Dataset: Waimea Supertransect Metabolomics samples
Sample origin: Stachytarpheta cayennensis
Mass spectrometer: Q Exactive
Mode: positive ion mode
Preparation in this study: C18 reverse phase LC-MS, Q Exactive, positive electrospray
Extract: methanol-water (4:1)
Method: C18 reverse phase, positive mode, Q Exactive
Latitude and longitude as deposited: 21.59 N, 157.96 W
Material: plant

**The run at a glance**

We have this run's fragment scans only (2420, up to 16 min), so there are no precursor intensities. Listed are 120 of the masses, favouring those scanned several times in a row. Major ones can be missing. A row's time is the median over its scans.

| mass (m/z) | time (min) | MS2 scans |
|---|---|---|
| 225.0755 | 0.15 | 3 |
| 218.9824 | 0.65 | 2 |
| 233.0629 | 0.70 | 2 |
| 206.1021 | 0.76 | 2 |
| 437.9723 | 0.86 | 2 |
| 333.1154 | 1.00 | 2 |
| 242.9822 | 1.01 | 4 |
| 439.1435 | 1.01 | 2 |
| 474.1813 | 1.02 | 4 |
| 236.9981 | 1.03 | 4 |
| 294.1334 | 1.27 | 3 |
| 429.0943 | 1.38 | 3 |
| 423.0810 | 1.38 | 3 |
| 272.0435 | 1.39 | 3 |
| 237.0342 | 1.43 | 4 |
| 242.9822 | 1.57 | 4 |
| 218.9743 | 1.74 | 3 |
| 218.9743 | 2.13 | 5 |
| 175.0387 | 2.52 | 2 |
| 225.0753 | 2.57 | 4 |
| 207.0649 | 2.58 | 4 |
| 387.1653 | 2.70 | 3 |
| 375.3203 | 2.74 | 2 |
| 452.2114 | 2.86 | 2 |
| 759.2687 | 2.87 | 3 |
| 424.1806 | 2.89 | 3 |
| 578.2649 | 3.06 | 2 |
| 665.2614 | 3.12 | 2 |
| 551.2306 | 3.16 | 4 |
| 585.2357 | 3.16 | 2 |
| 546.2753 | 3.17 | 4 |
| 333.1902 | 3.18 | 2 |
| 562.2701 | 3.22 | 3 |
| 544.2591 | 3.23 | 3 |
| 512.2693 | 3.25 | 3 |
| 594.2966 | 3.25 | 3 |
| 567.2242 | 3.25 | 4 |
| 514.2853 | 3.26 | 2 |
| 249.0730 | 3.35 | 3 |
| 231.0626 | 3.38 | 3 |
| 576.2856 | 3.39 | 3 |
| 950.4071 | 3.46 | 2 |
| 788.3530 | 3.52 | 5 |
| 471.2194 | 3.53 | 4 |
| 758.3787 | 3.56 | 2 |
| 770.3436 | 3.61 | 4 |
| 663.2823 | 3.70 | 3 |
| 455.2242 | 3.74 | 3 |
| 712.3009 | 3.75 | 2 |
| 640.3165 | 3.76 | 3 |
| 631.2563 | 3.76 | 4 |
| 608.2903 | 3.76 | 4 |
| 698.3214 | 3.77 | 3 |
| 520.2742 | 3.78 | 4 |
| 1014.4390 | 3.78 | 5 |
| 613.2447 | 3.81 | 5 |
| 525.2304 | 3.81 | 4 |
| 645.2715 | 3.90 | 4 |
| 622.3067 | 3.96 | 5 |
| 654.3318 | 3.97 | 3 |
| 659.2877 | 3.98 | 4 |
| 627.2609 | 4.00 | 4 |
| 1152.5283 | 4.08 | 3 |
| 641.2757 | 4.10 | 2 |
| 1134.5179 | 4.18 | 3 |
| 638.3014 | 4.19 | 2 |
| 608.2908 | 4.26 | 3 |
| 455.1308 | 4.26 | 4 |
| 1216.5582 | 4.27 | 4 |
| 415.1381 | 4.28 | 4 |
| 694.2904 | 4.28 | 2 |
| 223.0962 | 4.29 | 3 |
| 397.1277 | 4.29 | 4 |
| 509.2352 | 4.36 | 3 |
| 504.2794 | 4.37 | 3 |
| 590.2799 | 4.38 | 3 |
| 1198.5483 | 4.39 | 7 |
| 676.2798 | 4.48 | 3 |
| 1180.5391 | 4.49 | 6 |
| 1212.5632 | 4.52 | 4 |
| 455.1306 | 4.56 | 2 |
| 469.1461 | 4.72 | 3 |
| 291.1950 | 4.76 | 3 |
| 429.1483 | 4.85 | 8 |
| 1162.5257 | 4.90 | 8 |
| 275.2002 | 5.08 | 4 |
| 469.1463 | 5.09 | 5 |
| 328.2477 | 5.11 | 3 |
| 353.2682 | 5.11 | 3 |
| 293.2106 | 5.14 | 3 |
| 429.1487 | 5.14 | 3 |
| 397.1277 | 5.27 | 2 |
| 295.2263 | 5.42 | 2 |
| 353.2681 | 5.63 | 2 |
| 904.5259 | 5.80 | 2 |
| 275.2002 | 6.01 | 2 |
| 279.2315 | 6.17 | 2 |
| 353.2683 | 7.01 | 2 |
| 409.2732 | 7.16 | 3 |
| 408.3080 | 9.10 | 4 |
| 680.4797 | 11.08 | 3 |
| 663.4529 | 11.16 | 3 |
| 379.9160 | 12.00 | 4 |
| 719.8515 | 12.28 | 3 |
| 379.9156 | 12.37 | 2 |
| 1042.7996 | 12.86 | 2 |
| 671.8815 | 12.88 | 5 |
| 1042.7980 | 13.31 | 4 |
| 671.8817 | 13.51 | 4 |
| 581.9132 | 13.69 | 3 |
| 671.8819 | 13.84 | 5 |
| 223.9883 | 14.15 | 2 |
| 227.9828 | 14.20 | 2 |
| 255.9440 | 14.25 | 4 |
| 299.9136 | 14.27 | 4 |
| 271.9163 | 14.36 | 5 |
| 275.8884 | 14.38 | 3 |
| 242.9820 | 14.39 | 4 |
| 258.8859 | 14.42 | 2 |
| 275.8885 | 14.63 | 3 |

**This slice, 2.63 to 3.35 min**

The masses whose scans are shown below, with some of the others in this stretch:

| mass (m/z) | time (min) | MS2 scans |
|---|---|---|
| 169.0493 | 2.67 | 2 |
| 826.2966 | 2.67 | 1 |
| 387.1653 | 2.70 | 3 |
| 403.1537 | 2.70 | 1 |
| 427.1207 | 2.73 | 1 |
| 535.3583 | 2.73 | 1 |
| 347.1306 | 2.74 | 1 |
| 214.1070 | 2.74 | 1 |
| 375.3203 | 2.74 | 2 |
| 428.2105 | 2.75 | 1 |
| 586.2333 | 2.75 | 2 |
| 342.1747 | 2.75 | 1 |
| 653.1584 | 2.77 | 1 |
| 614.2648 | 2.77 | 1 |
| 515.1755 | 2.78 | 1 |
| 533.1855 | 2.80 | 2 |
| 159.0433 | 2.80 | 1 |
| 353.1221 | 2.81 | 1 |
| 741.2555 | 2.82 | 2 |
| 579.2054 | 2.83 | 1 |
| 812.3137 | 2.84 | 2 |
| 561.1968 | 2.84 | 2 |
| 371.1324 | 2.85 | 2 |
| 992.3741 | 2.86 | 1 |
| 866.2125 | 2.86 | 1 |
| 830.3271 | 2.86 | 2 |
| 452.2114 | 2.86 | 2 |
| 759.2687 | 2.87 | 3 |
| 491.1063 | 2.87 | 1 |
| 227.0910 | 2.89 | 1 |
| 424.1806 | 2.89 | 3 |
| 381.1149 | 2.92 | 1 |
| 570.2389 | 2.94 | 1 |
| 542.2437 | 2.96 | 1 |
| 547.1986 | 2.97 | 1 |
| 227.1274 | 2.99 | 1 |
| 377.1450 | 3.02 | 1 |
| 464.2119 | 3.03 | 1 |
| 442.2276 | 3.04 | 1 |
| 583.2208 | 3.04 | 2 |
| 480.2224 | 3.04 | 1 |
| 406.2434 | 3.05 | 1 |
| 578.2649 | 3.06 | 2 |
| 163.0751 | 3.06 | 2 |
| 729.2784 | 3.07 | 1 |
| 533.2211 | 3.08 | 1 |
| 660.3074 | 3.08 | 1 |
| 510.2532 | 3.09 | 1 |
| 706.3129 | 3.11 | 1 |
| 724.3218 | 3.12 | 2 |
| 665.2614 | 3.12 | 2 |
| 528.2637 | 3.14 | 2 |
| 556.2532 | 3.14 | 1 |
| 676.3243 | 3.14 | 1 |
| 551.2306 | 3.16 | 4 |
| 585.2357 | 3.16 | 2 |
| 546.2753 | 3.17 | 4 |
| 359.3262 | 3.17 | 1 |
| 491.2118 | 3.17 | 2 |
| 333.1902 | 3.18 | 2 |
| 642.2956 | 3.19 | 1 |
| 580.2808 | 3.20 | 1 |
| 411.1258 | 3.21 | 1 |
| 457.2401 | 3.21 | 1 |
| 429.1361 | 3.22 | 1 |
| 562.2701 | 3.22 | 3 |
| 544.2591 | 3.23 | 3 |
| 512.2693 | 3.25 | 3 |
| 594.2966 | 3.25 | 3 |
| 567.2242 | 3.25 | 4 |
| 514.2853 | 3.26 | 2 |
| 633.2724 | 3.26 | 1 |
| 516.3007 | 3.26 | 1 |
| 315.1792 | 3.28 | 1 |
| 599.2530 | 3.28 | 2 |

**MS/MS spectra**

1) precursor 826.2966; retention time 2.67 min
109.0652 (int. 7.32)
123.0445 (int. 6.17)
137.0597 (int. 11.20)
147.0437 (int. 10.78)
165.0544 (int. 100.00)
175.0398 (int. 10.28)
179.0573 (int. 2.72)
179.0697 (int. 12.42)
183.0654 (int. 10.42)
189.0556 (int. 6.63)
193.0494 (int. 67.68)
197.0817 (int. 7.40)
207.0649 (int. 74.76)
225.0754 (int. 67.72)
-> Ion C34H52NO22+, likely [M+NH4]+ of C34H48O22; structure open. Estimated probability 0.90. Likely class: Prenol lipids.
Peak formulas, by exact mass: 225.0754: C11H13O5+ | 207.0649: C11H11O4+ | 197.0817: C10H13O4+ | 193.0494: C10H9O4+ | 189.0556: C11H9O3+ | 183.0654: C9H11O4+ | 179.0697: C10H11O3+ | 175.0398: C10H7O3+ | 165.0544: C9H9O3+ | 147.0437: C9H7O2+ | 137.0597: C8H9O2+ | 123.0445: C7H7O2+ | 109.0652: C7H9O+

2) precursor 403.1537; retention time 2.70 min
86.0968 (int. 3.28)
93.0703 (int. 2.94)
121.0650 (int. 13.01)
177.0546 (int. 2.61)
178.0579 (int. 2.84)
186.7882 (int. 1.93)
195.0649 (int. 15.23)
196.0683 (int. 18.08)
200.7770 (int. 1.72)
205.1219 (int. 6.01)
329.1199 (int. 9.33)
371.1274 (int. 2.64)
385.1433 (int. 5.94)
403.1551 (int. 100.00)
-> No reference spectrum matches. Formula: undetermined. Losses from the precursor: H2O to 385.1433, CH4O to 371.1274. Low-mass fragments fit 121.0650 C8H9O+, 93.0703 C7H9+, 86.0968 C5H12N+.

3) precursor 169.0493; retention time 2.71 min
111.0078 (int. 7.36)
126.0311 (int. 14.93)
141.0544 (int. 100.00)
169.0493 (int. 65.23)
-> [M+H]+ of C8H8O4; a weak lead is 2,6-Dimethoxyquinone, COC1=CC(=O)C=C(OC)C1=O or something close to it. Estimated probability 0.61.
Peak formulas, by exact mass: 169.0493: precursor | 141.0544: C7H9O3+ loss of CO | 126.0311: C6H6O3+• | 111.0078: C5H3O3+ loss of C3H6O
Candidates for C8H8O4 [M+H]+, with the chance of each: 2,6-Dimethoxyquinone, COC1=CC(=O)C=C(OC)C1=O, p=0.29 | 3-methoxy-6-methylcyclohex-5-ene-1,2,4-trione, COC1C(=O)C=C(C)C(=O)C1=O, p=0.06 | other, p=0.65

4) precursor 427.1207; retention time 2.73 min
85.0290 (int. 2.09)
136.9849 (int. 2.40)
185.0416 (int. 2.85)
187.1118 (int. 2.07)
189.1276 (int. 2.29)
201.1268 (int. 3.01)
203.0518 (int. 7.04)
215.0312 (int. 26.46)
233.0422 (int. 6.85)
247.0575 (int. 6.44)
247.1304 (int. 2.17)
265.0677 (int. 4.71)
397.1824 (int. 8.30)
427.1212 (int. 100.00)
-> [M+Na]+ of C17H24O11; a weak lead is Theviridoside, COC(=O)C1=COC(OC2OC(CO)C(O)C(O)C2O)C2C(CO)=CCC12O or something close to it. Estimated probability 0.65.
Peak formulas, by exact mass: 427.1212: precursor | 265.0677: C11H14NaO6+ | 247.1304: C13H20NaO3+ | 247.0575: C11H12NaO5+ | 233.0422: C10H10NaO5+ | 215.0312: C10H8NaO4+ | 203.0518: C6H12NaO6+ | 201.1268: C14H17O+ | 189.1276: C13H17O+ | 187.1118: C13H15O+ | 185.0416: C6H10NaO5+ | 136.9849: C4H2NaO4+ | 85.0290: C4H5O2+
Candidates for C17H24O11 [M+Na]+, with the chance of each: Theviridoside, COC(=O)C1=COC(OC2OC(CO)C(O)C(O)C2O)C2C(CO)=CCC12O, p=0.48 | COC(=O)C1=COC(OC2OC(CO)C(O)C(O)C2O)C2C1(O)CC1OC12C, p=0.07 | hastatoside, COC(=O)C1=COC(OC2OC(CO)C(O)C(O)C2O)C2C(C)CC(=O)C12O, p=0.05 | Feretoside, COC(=O)C1=COC(OC2OC(CO)C(O)C(O)C2O)C2C(CO)=CC(O)C12, p=0.03 | COC(=O)C1=COC(OC2OC(CO)C(O)C(O)C2O)C2C1C(=O)CC2(C)O (in silico), p=0.03 | other, p=0.34

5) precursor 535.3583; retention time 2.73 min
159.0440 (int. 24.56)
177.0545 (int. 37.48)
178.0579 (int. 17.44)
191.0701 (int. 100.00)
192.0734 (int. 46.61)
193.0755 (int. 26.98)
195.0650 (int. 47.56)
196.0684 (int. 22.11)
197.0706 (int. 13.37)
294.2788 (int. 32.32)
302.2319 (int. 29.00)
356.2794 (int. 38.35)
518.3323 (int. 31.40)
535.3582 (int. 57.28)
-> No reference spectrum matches. Formula: undetermined. Losses from the precursor: NH3 to 518.3323.

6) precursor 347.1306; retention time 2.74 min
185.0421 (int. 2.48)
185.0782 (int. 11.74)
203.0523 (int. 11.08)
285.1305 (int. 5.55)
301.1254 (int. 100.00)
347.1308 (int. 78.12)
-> Ion C13H24NaO9+, likely [M+Na]+ of C13H24O9; structure open. Estimated probability 0.99.
Peak formulas, by exact mass: 347.1308: precursor | 301.1254: C12H22NaO7+ loss of CH2O2 | 285.1305: C12H22NaO6+ loss of CH2O3 | 203.0523: C6H12NaO6+ | 185.0782: C7H14NaO4+
Candidates for C13H24O9 [M+Na]+, with the chance of each: O=C(O)C(O)CCCCCOC1OC(CO)C(O)C(O)C1O (in silico), p=0.11 | other, p=0.89

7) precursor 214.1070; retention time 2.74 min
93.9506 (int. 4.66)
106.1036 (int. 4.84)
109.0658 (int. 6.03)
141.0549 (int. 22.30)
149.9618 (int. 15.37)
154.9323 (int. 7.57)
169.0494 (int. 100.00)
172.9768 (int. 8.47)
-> Tentative composition C10H16NO4+. Estimated probability 0.80.
Peak formulas, by exact mass: 169.0494: C8H9O4+ loss of C2H7N | 141.0549: C7H9O3+ loss of C3H7NO | 109.0658: C7H9O+

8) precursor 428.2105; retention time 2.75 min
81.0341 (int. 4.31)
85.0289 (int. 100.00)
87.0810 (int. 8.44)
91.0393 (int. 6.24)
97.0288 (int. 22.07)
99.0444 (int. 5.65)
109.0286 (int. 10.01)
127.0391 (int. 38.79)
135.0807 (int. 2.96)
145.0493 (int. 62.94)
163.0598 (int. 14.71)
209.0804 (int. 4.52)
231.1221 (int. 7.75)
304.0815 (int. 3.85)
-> Ion C17H34NO11+, likely [M+NH4]+ of C17H30O11; structure open. Estimated probability 0.97. Likely class: Fatty Acyls.
Peak formulas, by exact mass: 231.1221: C11H19O5+ | 209.0804: C11H13O4+ | 163.0598: C6H11O5+ | 145.0493: C6H9O4+ | 127.0391: C6H7O3+ | 109.0286: C6H5O2+ | 99.0444: C5H7O2+ | 97.0288: C5H5O2+ | 91.0393: C3H7O3+ | 87.0810: C5H11O+ | 85.0289: C4H5O2+ | 81.0341: C5H5O+
Candidates for C17H30O11 [M+NH4]+, with the chance of each: CC(C)=CCOC1OC(COC2OC(CO)C(O)C(O)C2O)C(O)C(O)C1O, p=0.35 | Lentztrehalose B, CC(C)=CCOC1C(CO)OC(OC2OC(CO)C(O)C(O)C2O)C(O)C1O, p=0.03 | other, p=0.62

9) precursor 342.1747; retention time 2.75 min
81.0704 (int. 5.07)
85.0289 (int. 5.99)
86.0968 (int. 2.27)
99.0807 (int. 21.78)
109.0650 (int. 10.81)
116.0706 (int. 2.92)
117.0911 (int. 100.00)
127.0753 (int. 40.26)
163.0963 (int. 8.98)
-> Appears at about the same time as scan 6, and the two masses fit one molecule, C13H24O9, as [M+Na]+ there and [M+NH4]+ here. So this ion is probably C13H28NO9+.
Peak formulas, by exact mass: 163.0963: C7H15O4+ | 127.0753: C7H11O2+ | 117.0911: C6H13O2+ | 109.0650: C7H9O+ | 99.0807: C6H11O+ | 85.0289: C4H5O2+ | 81.0704: C6H9+

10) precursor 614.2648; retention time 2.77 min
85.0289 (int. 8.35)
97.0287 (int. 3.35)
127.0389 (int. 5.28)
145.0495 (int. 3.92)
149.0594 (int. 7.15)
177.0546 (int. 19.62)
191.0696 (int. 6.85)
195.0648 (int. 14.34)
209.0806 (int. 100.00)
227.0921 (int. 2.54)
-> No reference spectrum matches. Formula: undetermined. Low-mass fragments fit 127.0389 C6H7O3+, 85.0289 C4H5O2+.

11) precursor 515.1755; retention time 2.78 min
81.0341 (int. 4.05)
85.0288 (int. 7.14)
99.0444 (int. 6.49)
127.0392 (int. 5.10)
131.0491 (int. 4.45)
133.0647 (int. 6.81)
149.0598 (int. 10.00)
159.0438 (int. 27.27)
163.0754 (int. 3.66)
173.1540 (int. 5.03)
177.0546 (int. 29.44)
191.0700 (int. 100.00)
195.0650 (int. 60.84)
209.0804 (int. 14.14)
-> Composition C23H31O13+; not identified further. Estimated probability 0.98.
Peak formulas, by exact mass: 209.0804: C11H13O4+ | 195.0650: C10H11O4+ | 191.0700: C11H11O3+ | 177.0546: C10H9O3+ | 173.1540: C10H21O2+ | 159.0438: C10H7O2+ | 149.0598: C9H9O2+ | 133.0647: C9H9O+ | 131.0491: C9H7O+ | 127.0392: C6H7O3+ | 99.0444: C5H7O2+ | 85.0288: C4H5O2+ | 81.0341: C5H5O+

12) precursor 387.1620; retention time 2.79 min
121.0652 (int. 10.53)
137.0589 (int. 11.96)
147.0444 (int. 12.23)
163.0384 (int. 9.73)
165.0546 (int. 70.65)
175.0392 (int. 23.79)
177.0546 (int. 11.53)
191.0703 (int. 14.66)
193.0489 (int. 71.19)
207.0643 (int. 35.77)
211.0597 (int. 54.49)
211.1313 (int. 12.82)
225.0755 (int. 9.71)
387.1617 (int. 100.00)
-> Ion C16H28NaO9+, likely [M+Na]+ of C16H28O9; structure open. This ion alone may not settle the call. Estimated probability 0.78.
Peak formulas, by exact mass: 387.1617: precursor | 211.1313: C10H20NaO3+ | 211.0597: C10H11O5+ | 193.0489: C10H9O4+ | 191.0703: C11H11O3+ | 177.0546: C10H9O3+ | 175.0392: C10H7O3+ | 165.0546: C9H9O3+ | 163.0384: C9H7O3+ | 147.0444: C9H7O2+ | 137.0589: C8H9O2+ | 121.0652: C8H9O+

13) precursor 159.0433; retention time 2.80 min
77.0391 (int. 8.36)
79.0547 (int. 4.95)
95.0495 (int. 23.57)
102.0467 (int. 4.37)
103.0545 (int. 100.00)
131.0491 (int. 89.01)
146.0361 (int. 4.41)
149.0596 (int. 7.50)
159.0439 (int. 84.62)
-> Composition C10H7O2+; not identified further. Estimated probability 1.00.
Peak formulas, by exact mass: 159.0439: precursor | 131.0491: C9H7O+ loss of CO | 103.0545: C8H7+ loss of C2O2 | 77.0391: C6H5+ loss of C4H2O2

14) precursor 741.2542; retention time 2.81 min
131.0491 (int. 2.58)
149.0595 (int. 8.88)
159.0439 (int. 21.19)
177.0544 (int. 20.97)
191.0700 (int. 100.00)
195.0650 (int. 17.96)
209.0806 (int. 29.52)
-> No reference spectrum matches. Ranked ion formulas (unconfirmed): C41H41O13+, score 0.33; C29H45N2O20+, score 0.20.

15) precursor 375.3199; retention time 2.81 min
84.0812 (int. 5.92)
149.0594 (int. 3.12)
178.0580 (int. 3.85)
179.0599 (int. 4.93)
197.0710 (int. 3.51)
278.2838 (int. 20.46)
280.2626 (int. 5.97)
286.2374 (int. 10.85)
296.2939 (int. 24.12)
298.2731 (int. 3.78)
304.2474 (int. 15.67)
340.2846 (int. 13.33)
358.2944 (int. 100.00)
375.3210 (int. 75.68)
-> Ion C20H43N2O4+, likely [M+H]+ of C20H42N2O4; structure open. Estimated probability 0.82.
Peak formulas, by exact mass: 375.3210: precursor | 358.2944: C20H40NO4+ loss of NH3 | 340.2846: C20H38NO3+ loss of H2O + NH3 | 286.2374: C16H32NO3+ loss of C4H11NO | 278.2838: C19H36N+ | 84.0812: C5H10N+

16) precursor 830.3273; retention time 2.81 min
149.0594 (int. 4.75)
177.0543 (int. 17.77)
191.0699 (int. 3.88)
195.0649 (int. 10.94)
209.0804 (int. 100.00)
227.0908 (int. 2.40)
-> Ion C34H56NO22+, likely [2M+NH4]+ of C17H26O11; structure open. Estimated probability 0.89. Likely class: Prenol lipids. This ion alone may not settle the call.
Peak formulas, by exact mass: 209.0804: C11H13O4+ | 195.0649: C10H11O4+ | 177.0543: C10H9O3+ | 149.0594: C9H9O2+

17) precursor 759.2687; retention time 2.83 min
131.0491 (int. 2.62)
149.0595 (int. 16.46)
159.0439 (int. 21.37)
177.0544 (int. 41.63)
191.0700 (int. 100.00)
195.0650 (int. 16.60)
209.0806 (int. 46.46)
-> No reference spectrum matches. Ranked ion formulas (unconfirmed): C34H47O19+, score 0.88. Top candidate: [M+H]+ of C34H46O19. Under C34H47O19+: fragments: 209.0806 C11H13O4+, 195.0650 C10H11O4+, 191.0700 C11H11O3+, 177.0544 C10H9O3+, 159.0439 C10H7O2+, 149.0595 C9H9O2+.

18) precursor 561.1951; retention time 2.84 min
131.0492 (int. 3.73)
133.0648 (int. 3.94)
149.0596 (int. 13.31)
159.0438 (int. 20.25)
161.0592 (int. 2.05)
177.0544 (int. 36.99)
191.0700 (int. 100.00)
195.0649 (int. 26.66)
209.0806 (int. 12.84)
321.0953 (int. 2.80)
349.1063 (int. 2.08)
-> Composition C28H33O12+; not identified further. Estimated probability 0.99. Likely class: Prenol lipids.
Peak formulas, by exact mass: 209.0806: C11H13O4+ | 195.0649: C10H11O4+ | 191.0700: C11H11O3+ | 177.0544: C10H9O3+ | 159.0438: C10H7O2+ | 149.0596: C9H9O2+

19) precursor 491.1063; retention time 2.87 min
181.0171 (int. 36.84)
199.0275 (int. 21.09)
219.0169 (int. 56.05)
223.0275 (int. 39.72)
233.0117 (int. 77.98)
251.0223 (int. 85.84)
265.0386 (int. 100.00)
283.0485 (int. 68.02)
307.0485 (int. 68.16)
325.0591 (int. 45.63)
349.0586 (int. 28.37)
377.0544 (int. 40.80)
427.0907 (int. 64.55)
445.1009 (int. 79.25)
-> Likely metal adduct ion. Estimated probability 0.52.

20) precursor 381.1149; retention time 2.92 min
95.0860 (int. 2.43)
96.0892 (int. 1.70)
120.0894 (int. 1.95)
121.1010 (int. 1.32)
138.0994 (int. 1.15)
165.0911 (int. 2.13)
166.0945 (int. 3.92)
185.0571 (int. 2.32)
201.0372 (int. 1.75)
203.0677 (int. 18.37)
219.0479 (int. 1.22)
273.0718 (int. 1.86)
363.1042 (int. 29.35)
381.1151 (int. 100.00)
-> Ion C16H22NaO9+, likely [M+Na]+ of C16H22O9; structure open. Estimated probability 0.92.
Peak formulas, by exact mass: 381.1151: precursor | 363.1042: C16H20NaO8+ loss of H2O | 219.0479: C6H12NaO7+ | 203.0677: C10H12NaO3+ | 201.0372: C6H10NaO6+ | 185.0571: C10H10NaO2+ | 165.0911: C10H13O2+ | 121.1010: C9H13+ | 95.0860: C7H11+

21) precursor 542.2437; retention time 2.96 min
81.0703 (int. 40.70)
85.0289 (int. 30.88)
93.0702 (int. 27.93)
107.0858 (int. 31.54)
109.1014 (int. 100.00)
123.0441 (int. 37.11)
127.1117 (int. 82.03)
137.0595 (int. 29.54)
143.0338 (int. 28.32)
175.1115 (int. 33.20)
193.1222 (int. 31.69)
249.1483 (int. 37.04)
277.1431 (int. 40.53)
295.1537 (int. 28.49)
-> Ion C22H40NO14+, likely [M+NH4]+ of C22H36O14; structure open. Estimated probability 0.94.
Peak formulas, by exact mass: 295.1537: C16H23O5+ | 277.1431: C16H21O4+ | 249.1483: C15H21O3+ | 193.1222: C12H17O2+ | 175.1115: C12H15O+ | 143.0338: C6H7O4+ | 137.0595: C8H9O2+ | 127.1117: C8H15O+ | 123.0441: C7H7O2+ | 109.1014: C8H13+ | 107.0858: C8H11+ | 93.0702: C7H9+ | 85.0289: C4H5O2+ | 81.0703: C6H9+

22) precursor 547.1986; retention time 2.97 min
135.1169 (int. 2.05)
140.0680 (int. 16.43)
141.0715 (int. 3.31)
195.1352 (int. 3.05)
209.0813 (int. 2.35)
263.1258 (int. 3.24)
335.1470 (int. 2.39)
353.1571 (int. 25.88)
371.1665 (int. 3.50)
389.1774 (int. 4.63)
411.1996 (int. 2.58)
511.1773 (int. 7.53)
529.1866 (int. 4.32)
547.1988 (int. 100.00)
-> Comes out with scan 21, and together they fit one molecule, C22H36O14, as [M+NH4]+ there and [M+Na]+ here. That would make the ion C22H36NaO14+.
Peak formulas, by exact mass: 547.1988: precursor | 411.1996: C19H32NaO8+ | 389.1774: C16H30NaO9+ | 353.1571: C16H26NaO7+ | 335.1470: C16H24NaO6+ | 263.1258: C13H20NaO4+ | 209.0813: C11H13O4+ | 195.1352: C10H20NaO2+ | 135.1169: C10H15+

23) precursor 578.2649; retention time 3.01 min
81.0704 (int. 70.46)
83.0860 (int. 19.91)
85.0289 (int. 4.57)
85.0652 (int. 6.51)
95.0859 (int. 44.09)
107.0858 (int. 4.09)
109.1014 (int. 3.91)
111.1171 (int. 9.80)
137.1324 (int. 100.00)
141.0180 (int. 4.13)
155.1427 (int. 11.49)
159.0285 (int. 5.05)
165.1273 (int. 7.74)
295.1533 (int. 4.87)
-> Tentative composition C22H44NO16+. This ion alone may not settle the call. Estimated probability 0.82.
Peak formulas, by exact mass: 165.1273: C11H17O+ | 159.0285: C6H7O5+ | 155.1427: C10H19O+ | 141.0180: C6H5O4+ | 137.1324: C10H17+ | 111.1171: C8H15+ | 107.0858: C8H11+ | 95.0859: C7H11+ | 85.0652: C5H9O+ | 85.0289: C4H5O2+ | 83.0860: C6H11+ | 81.0704: C6H9+

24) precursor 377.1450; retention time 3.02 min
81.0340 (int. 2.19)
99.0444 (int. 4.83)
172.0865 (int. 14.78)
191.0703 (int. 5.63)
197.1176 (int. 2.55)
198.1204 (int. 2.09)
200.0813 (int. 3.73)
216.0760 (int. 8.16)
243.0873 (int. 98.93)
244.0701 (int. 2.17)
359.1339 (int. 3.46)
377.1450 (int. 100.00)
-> C17H20N4O6, seen as [M+H]+. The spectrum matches Riboflavin, Cc1cc2nc3c(O)nc(=O)nc-3n(CC(O)C(O)C(O)CO)c2cc1C (MSI level 2). No standard was run, so an isomer is possible. Class: Pteridines and derivatives.
Peak formulas, by exact mass: 377.1450: precursor | 216.0760: C11H10N3O2+ | 200.0813: C11H10N3O+ | 172.0865: C10H10N3+ | 99.0444: C5H7O2+ | 81.0340: C5H5O+

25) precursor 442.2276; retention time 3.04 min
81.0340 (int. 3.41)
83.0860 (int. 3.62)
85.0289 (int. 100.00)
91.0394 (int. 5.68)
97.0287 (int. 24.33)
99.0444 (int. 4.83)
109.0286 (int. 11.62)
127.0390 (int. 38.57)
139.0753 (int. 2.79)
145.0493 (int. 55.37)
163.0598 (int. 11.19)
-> Ion C18H36NO11+, likely [M+NH4]+ of C18H32O11; structure open. Estimated probability 0.99.
Peak formulas, by exact mass: 163.0598: C6H11O5+ | 145.0493: C6H9O4+ | 127.0390: C6H7O3+ | 109.0286: C6H5O2+ | 99.0444: C5H7O2+ | 97.0287: C5H5O2+ | 91.0394: C3H7O3+ | 85.0289: C4H5O2+

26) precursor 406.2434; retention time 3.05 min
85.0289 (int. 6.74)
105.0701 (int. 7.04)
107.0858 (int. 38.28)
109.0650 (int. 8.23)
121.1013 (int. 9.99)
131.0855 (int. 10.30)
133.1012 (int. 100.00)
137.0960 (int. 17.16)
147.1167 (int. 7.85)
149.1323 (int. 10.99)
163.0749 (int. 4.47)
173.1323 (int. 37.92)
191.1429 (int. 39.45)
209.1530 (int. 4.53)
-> Ion C19H36NO8+, likely [M+NH4]+ of C19H32O8; structure open. Estimated probability 0.98.
Peak formulas, by exact mass: 209.1530: C13H21O2+ | 191.1429: C13H19O+ | 173.1323: C13H17+ | 163.0749: C10H11O2+ | 149.1323: C11H17+ | 147.1167: C11H15+ | 137.0960: C9H13O+ | 133.1012: C10H13+ | 131.0855: C10H11+ | 121.1013: C9H13+ | 109.0650: C7H9O+ | 107.0858: C8H11+ | 105.0701: C8H9+ | 85.0289: C4H5O2+

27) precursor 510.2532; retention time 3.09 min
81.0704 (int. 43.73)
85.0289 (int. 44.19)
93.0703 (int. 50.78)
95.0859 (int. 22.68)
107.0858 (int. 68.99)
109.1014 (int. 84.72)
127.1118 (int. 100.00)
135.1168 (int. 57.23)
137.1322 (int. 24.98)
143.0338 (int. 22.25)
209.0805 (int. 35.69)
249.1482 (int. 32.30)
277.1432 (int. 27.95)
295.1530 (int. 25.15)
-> Ion C22H40NO12+, likely [M+NH4]+ of C22H36O12; structure open. Estimated probability 0.94.
Peak formulas, by exact mass: 277.1432: C16H21O4+ | 249.1482: C15H21O3+ | 209.0805: C11H13O4+ | 143.0338: C6H7O4+ | 137.1322: C10H17+ | 135.1168: C10H15+ | 127.1118: C8H15O+ | 109.1014: C8H13+ | 107.0858: C8H11+ | 95.0859: C7H11+ | 93.0703: C7H9+ | 85.0289: C4H5O2+ | 81.0704: C6H9+

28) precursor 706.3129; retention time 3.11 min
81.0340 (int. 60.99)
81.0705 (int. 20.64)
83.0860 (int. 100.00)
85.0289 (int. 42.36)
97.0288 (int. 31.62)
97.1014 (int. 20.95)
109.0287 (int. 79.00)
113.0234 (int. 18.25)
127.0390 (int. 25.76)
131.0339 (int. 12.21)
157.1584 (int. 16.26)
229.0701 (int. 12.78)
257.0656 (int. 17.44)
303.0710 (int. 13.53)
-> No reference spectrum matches. Ranked ion formulas (unconfirmed): C28H52NO19+, score 0.34. Low-mass fragments fit 157.1584 C10H21O+, 131.0339 C5H7O4+, 127.0390 C6H7O3+, 113.0234 C5H5O3+, 109.0287 C6H5O2+, 97.1014 C7H13+, 97.0288 C5H5O2+, 85.0289 C4H5O2+, 83.0860 C6H11+, 81.0340 C5H5O+.

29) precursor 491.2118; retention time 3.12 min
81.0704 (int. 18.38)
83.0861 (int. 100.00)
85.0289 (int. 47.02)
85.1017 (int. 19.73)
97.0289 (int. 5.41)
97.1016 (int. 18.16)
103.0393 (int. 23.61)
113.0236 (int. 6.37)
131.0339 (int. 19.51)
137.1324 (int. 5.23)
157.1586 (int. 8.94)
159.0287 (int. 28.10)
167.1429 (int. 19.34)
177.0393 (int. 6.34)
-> Tentative composition C22H35O12+. Estimated probability 0.80.
Peak formulas, by exact mass: 177.0393: C6H9O6+ | 167.1429: C11H19O+ | 159.0287: C6H7O5+ | 157.1586: C10H21O+ | 137.1324: C10H17+ | 131.0339: C5H7O4+ | 113.0236: C5H5O3+ | 103.0393: C4H7O3+ | 97.1016: C7H13+ | 97.0289: C5H5O2+ | 85.1017: C6H13+ | 85.0289: C4H5O2+ | 83.0861: C6H11+ | 81.0704: C6H9+

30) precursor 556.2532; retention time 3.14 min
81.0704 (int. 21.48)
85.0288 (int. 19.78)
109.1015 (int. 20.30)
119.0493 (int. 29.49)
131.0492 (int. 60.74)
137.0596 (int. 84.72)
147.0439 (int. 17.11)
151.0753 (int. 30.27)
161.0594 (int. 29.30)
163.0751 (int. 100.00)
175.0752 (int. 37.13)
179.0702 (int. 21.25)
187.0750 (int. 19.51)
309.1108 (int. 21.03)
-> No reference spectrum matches. Ranked ion formulas (unconfirmed): C30H38NO9+, score 0.90. Under C30H38NO9+: fragments: 187.0750 C12H11O2+, 179.0702 C10H11O3+, 175.0752 C11H11O2+, 163.0751 C10H11O2+, 161.0594 C10H9O2+, 151.0753 C9H11O2+, 147.0439 C9H7O2+, 137.0596 C8H9O2+, 131.0492 C9H7O+, 119.0493 C8H7O+, 109.1015 C8H13+, 85.0288 C4H5O2+, 81.0704 C6H9+.

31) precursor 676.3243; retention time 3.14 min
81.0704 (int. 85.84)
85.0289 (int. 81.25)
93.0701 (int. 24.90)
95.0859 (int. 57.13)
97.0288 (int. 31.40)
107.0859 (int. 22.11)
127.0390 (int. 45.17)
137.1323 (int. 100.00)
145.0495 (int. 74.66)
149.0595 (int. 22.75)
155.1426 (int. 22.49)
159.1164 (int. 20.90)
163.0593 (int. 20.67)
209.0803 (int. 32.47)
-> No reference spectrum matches. Formula: undetermined. Low-mass fragments fit 145.0495 C6H9O4+, 137.1323 C10H17+, 127.0390 C6H7O3+, 107.0859 C8H11+, 97.0288 C5H5O2+, 95.0859 C7H11+, 93.0701 C7H9+, 85.0289 C4H5O2+, 81.0704 C6H9+.

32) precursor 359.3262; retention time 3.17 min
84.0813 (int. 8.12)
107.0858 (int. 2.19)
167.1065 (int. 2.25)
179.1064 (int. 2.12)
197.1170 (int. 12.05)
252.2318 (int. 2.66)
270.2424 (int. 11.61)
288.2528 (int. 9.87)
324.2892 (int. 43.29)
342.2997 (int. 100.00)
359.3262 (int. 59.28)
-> Ion C20H43N2O3+, likely [M+H]+ of C20H42N2O3; structure open. Estimated probability 0.95.
Peak formulas, by exact mass: 359.3262: precursor | 342.2997: C20H40NO3+ loss of NH3 | 324.2892: C20H38NO2+ loss of H2O + NH3 | 288.2528: C16H34NO3+ loss of C4H9N | 270.2424: C16H32NO2+ loss of C4H11NO | 197.1170: C11H17O3+ | 84.0813: C5H10N+

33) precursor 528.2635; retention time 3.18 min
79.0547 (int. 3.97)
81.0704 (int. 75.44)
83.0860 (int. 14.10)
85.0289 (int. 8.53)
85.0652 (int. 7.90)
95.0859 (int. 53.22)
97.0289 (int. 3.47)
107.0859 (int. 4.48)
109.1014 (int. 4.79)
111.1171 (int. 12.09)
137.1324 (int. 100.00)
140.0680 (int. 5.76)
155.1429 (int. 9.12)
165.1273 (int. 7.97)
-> Ion C22H42NO13+, likely [M+NH4]+ of C22H38O13; structure open. Estimated probability 0.99.
Peak formulas, by exact mass: 165.1273: C11H17O+ | 155.1429: C10H19O+ | 137.1324: C10H17+ | 111.1171: C8H15+ | 109.1014: C8H13+ | 107.0859: C8H11+ | 95.0859: C7H11+ | 85.0652: C5H9O+ | 85.0289: C4H5O2+ | 83.0860: C6H11+ | 81.0704: C6H9+

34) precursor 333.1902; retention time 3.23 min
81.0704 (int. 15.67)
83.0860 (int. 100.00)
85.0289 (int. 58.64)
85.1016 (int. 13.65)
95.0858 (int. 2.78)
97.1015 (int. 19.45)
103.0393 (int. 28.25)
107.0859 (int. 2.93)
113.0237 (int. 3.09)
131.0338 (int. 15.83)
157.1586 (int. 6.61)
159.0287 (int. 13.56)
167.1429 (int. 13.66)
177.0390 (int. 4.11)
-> Ion C16H29O7+, likely [M+H]+ of C16H28O7; structure open. Estimated probability 0.77.
Peak formulas, by exact mass: 177.0390: C6H9O6+ | 167.1429: C11H19O+ | 159.0287: C6H7O5+ | 157.1586: C10H21O+ | 131.0338: C5H7O4+ | 103.0393: C4H7O3+ | 97.1015: C7H13+ | 85.1016: C6H13+ | 85.0289: C4H5O2+ | 83.0860: C6H11+ | 81.0704: C6H9+

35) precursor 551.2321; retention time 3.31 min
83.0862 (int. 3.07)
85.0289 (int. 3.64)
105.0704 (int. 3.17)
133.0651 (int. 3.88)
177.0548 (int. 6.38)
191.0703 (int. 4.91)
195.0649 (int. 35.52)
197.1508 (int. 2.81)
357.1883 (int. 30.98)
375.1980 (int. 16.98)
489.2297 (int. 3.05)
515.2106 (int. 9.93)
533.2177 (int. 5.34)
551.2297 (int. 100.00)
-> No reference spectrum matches. Ranked ion formulas (unconfirmed): C29H35N4O5S+, score 0.10. Low-mass fragments fit 105.0704 C8H9+, 85.0289 C4H5O2+.

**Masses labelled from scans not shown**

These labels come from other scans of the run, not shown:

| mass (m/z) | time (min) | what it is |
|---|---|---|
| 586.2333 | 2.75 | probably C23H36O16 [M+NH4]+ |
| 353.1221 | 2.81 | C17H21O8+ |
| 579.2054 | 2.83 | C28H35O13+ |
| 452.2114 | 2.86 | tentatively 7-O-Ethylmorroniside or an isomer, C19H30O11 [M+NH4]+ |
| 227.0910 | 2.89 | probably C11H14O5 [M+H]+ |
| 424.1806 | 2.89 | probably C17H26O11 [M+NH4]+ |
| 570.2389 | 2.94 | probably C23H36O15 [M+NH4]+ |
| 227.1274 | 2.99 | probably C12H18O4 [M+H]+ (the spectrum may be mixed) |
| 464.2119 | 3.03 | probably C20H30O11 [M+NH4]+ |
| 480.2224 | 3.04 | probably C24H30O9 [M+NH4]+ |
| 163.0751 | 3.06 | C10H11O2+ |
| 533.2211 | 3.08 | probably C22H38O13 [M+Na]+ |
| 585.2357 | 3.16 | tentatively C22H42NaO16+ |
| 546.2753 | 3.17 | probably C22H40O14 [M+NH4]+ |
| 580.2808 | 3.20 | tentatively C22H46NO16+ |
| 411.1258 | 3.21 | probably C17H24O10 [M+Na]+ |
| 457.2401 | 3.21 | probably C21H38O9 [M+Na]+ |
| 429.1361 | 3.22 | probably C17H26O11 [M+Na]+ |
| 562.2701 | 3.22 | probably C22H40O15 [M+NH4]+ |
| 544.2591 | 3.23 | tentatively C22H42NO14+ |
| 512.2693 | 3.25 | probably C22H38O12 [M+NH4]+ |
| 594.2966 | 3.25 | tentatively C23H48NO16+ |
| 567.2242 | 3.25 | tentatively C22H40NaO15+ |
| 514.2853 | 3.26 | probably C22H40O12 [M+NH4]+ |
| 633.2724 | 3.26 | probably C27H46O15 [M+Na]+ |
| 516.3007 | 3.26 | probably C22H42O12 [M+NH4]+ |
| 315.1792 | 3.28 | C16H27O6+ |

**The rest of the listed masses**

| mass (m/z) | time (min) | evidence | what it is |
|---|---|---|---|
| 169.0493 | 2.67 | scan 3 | tentatively 2,6-Dimethoxyquinone or an isomer, C8H8O4 [M+H]+ |
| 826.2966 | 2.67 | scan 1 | probably C34H48O22 [M+NH4]+ |
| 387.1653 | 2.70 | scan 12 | probably C16H28O9 [M+Na]+ |
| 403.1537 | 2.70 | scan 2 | no label |
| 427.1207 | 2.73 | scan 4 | tentatively Theviridoside or an isomer, C17H24O11 [M+Na]+ |
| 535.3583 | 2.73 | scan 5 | no label |
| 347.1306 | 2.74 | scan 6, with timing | probably [M+Na]+ of the molecule that gives 342.1747 (C13H24O9) |
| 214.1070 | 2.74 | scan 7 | tentatively C10H16NO4+ |
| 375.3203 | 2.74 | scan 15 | probably C20H42N2O4 [M+H]+ |
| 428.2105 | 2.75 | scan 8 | probably C17H30O11 [M+NH4]+ |
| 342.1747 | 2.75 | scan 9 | probably C13H24O9 [M+NH4]+ |
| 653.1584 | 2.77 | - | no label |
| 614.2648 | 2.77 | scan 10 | no label |
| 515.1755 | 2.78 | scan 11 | C23H31O13+ |
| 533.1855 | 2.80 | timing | probably [M+H-2H2O]+ of the molecule that gives 586.2333 (C23H36O16) |
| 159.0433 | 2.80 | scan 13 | C10H7O2+ |
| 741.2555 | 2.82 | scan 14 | no label |
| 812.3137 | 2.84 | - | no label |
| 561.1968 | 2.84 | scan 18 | C28H33O12+ |
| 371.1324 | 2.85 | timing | probably [M+H-2H2O]+ of the molecule that gives 424.1806 (C17H26O11) |
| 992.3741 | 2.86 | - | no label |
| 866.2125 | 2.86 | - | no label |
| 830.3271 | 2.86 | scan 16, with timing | probably [2M+NH4]+ of the molecule that gives 424.1806 (C17H26O11) |
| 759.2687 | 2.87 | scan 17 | no label |
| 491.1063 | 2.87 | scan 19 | probably a metal adduct ion |
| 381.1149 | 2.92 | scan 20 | probably C16H22O9 [M+Na]+ |
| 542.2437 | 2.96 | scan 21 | probably C22H36O14 [M+NH4]+ |
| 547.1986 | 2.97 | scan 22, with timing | probably [M+Na]+ of the molecule that gives 542.2437 (C22H36O14) |
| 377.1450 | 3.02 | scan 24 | putatively Riboflavin, C17H20N4O6 [M+H]+ |
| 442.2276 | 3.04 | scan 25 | probably C18H32O11 [M+NH4]+ |
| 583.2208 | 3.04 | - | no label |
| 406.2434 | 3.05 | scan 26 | probably C19H32O8 [M+NH4]+ |
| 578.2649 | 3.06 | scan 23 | tentatively C22H44NO16+ |
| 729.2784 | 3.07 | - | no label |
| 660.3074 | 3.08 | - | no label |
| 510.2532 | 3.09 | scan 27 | probably C22H36O12 [M+NH4]+ |
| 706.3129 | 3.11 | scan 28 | no label |
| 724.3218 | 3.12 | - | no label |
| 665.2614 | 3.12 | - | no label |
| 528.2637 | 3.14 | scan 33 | probably C22H38O13 [M+NH4]+ |
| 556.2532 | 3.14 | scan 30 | no label |
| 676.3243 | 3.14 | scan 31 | no label |
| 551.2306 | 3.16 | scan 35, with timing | probably [M+Na]+ of the molecule that gives 546.2753 (C22H40O14) |
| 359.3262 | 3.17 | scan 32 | probably C20H42N2O3 [M+H]+ |
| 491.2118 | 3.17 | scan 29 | tentatively C22H35O12+ |
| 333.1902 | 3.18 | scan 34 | probably C16H28O7 [M+H]+ |
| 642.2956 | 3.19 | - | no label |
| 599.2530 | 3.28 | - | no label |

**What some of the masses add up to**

- At 2.75 min, 2 masses probably come from one molecule, C23H36O16: 586.2333 [M+NH4]+ and 533.1855 [M+H-2H2O]+.
- At 2.75 min, 2 masses probably come from one molecule, C13H24O9: 342.1747 [M+NH4]+ and 347.1306 [M+Na]+.
- At 2.89 min, 3 masses probably come from one molecule, C17H26O11: 424.1806 [M+NH4]+, 371.1324 [M+H-2H2O]+ and 830.3271 [2M+NH4]+.
- At 2.96 min, 2 masses probably come from one molecule, C22H36O14: 542.2437 [M+NH4]+ and 547.1986 [M+Na]+.
- At 3.17 min, 2 masses probably come from one molecule, C22H40O14: 546.2753 [M+NH4]+ and 551.2306 [M+Na]+.